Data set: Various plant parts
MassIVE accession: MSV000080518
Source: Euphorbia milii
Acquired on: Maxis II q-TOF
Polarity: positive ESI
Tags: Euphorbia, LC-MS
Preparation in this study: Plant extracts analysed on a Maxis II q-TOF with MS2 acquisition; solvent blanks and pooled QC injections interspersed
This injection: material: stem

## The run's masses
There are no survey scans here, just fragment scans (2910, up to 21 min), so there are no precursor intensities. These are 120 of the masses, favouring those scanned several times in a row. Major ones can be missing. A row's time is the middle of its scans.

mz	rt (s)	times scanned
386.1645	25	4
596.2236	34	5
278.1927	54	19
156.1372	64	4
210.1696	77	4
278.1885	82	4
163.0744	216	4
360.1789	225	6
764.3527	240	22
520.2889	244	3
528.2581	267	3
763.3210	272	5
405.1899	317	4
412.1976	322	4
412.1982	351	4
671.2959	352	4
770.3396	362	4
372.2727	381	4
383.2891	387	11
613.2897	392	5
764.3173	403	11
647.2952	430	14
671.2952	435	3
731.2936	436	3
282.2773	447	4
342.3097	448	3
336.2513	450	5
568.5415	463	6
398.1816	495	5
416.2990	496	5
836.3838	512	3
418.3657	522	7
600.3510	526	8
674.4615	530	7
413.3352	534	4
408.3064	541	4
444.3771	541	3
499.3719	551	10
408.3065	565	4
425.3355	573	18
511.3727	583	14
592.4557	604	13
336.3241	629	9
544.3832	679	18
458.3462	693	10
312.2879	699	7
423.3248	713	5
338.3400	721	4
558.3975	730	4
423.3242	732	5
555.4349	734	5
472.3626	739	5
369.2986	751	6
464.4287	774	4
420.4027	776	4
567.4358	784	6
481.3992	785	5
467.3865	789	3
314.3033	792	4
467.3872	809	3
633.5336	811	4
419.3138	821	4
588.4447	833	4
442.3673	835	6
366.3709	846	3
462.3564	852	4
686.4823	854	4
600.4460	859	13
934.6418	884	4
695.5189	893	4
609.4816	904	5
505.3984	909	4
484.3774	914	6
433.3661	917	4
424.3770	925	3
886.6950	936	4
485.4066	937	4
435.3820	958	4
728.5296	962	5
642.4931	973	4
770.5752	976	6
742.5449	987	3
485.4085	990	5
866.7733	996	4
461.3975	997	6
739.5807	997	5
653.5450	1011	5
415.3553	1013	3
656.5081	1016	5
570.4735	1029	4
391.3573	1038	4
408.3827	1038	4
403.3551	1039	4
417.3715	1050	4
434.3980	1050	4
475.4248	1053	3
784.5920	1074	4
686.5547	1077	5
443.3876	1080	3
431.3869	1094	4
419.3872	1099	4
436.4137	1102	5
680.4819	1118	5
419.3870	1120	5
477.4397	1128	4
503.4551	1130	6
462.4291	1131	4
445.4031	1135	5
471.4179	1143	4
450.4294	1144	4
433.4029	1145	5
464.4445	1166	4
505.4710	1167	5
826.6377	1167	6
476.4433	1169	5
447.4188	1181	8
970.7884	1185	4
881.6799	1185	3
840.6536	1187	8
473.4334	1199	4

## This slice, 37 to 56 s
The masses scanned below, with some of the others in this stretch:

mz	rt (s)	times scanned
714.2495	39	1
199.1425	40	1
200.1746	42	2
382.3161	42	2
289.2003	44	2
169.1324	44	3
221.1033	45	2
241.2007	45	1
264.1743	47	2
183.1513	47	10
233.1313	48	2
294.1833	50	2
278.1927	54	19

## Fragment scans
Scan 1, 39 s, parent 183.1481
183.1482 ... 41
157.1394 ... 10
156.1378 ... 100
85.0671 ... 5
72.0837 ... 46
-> Ion C10H19N2O+, likely [M+H]+ of C10H18N2O; structure open.
Peaks:
- 156.1378 C9H18NO+ loss of HCN
- 183.1482 precursor
Ranked candidates:
- N-(1-cyano-2-methylpropyl)-3-methylbutanamide, CC(C)CC(=O)NC(C#N)C(C)C as [M+H]+: 0.08
- Valrocemide, CCCC(CCC)C(=O)NCC(N)=O as [M+H-H2O]+: 0.04
- N-(1-cyano-2-methylpropyl)-2,2-dimethylpropanamide, CC(C)C(C#N)NC(=O)C(C)(C)C as [M+H]+: 0.04
- something else: 0.84

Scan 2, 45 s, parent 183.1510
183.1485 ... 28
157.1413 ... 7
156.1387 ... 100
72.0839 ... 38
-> The ion is C10H19N2O+.
Peaks:
- 156.1387 C9H18NO+ loss of HCN
- 183.1485 precursor

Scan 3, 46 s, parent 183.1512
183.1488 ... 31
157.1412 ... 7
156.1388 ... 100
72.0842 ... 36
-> The ion is C10H19N2O+.
Peaks:
- 156.1388 C9H18NO+ loss of HCN
- 183.1488 precursor

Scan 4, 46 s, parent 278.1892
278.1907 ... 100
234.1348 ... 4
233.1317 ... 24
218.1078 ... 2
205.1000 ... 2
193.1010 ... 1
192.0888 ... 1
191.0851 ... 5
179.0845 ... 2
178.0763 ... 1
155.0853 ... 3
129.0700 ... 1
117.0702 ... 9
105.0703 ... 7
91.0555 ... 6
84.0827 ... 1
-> Level 2: Amitriptyline | C20H23N | [M+H]+ | CN(C)CCC=C1c2ccccc2CCc2ccccc21 Stereochemistry is not determined.
Peaks:
- 91.0555 C7H7+ benzyl/tropylium
- 105.0703 C8H9+
- 117.0702 C9H9+
- 129.0700 C10H9+
- 155.0853 C12H11+
- 179.0845 C14H11+ loss of C6H13N
- 191.0851 C15H11+ loss of C5H13N
- 193.1010 C15H13+ loss of C5H11N
- 205.1000 C16H13+ (piece *C=C1c2ccccc2CCc2ccccc21)
- 233.1317 C18H17+ loss of C2H7N
- 278.1907 precursor

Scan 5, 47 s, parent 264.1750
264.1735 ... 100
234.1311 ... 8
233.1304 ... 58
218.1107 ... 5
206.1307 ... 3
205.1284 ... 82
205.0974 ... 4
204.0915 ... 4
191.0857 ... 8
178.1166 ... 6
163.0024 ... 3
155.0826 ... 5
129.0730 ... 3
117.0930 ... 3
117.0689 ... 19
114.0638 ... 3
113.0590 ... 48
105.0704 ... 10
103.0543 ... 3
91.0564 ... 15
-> The ion is C19H22N+.

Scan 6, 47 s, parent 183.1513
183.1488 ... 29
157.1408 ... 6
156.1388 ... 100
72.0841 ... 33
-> The ion is C10H19N2O+.
Peaks:
- 156.1388 C9H18NO+ loss of HCN
- 183.1488 precursor

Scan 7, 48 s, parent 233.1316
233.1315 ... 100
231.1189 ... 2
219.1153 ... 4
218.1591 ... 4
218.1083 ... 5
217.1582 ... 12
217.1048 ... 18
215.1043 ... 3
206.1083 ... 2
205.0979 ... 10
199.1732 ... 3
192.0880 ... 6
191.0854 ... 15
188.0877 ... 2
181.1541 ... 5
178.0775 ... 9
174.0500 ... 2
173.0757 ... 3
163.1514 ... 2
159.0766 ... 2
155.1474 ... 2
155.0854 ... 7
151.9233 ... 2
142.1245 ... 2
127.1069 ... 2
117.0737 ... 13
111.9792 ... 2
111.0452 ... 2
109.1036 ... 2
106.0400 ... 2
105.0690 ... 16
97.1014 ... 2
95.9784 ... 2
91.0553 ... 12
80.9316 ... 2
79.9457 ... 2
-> The ion is C18H17+. A better scan would help confirm this.

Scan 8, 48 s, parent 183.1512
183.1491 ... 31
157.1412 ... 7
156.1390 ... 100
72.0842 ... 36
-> Ion C10H19N2O+, likely [M+H]+ of C10H18N2O; structure open. A better scan would help confirm this.
Peaks:
- 156.1390 C9H18NO+ loss of HCN
- 183.1491 precursor

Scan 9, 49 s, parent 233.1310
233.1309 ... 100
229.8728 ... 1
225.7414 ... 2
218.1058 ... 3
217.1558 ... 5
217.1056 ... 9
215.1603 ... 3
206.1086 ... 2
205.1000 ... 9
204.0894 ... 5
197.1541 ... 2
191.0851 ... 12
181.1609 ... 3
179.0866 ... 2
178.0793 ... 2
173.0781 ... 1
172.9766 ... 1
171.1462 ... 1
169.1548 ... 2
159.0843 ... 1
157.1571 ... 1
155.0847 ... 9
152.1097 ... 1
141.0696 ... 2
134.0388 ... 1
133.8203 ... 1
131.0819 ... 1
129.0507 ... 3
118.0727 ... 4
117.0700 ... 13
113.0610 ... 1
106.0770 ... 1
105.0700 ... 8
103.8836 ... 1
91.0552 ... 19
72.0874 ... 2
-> The ion is C18H17+. May be an in-source fragment.
Peaks:
- 91.0552 C7H7+
- 105.0700 C8H9+
- 117.0700 C9H9+
- 141.0696 C11H9+ loss of C7H8
- 155.0847 C12H11+ loss of C6H6
- 179.0866 C14H11+ loss of C4H6
- 191.0851 C15H11+ loss of C3H6
- 205.1000 C16H13+ loss of C2H4
- 233.1309 precursor

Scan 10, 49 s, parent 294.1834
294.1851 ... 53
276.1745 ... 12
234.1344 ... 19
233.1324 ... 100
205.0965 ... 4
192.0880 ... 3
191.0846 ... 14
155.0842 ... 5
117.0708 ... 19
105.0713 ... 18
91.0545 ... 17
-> Likely Amitriptylinoxide, C[N+](C)([O-])CCC=C1c2ccccc2CCc2ccccc21 (C20H23NO, [M+H]+).
Peaks:
- 91.0545 C7H7+ benzyl/tropylium
- 105.0713 C8H9+
- 117.0708 C9H9+
- 155.0842 C12H11+
- 191.0846 C15H11+
- 233.1324 C18H17+ (piece *CCC=C1c2ccccc2CCc2ccccc21)
- 276.1745 C20H22N+ loss of H2O
- 294.1851 precursor
Ranked candidates for C20H23NO [M+H]+:
- Amitriptylinoxide, C[N+](C)([O-])CCC=C1c2ccccc2CCc2ccccc21: 0.81
- something else: 0.19

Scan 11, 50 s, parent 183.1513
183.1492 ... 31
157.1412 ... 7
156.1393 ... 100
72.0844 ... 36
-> The ion is C10H19N2O+.
Peaks:
- 156.1393 C9H18NO+ loss of HCN
- 183.1492 precursor

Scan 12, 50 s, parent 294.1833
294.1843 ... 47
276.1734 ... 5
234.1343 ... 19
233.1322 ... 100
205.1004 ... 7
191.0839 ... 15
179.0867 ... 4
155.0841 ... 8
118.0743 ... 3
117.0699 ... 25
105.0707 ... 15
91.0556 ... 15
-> The ion is C20H24NO+.
Peaks:
- 91.0556 C7H7+
- 105.0707 C8H9+
- 117.0699 C9H9+
- 155.0841 C12H11+
- 179.0867 C14H11+
- 191.0839 C15H11+
- 205.1004 C16H13+ loss of C4H11NO
- 233.1322 C18H17+ loss of C2H7NO
- 276.1734 C20H22N+ loss of H2O
- 294.1843 precursor

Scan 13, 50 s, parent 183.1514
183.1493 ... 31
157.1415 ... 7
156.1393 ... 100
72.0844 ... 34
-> Ion C10H19N2O+, likely [M+H]+ of C10H18N2O; structure open. A better scan would help confirm this.
Peaks:
- 156.1393 C9H18NO+ loss of HCN
- 183.1493 precursor

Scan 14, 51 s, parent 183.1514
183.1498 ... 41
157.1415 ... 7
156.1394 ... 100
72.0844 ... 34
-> The ion is C10H19N2O+.
Peaks:
- 156.1394 C9H18NO+ loss of HCN
- 183.1498 precursor

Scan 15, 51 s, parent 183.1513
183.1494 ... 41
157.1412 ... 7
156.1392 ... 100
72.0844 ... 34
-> Ion C10H19N2O+, likely [M+H]+ of C10H18N2O; structure open. A better scan would help confirm this.
Peaks:
- 156.1392 C9H18NO+ loss of HCN
- 183.1494 precursor

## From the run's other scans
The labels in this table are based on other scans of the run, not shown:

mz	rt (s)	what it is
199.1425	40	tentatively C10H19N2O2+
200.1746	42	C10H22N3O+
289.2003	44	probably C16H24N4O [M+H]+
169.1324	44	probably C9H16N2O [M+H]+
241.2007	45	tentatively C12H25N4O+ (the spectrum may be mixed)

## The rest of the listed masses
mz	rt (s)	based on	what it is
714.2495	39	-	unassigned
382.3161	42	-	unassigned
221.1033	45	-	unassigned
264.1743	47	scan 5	probably C19H22N+
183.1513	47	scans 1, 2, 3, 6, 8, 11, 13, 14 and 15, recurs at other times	probably C10H18N2O [M+H]+ (perhaps background, or a peak's tail)
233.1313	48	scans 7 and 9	probably C18H17+
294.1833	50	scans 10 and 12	likely Amitriptylinoxide, C20H23NO [M+H]+
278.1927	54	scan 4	putatively Amitriptyline, C20H23N [M+H]+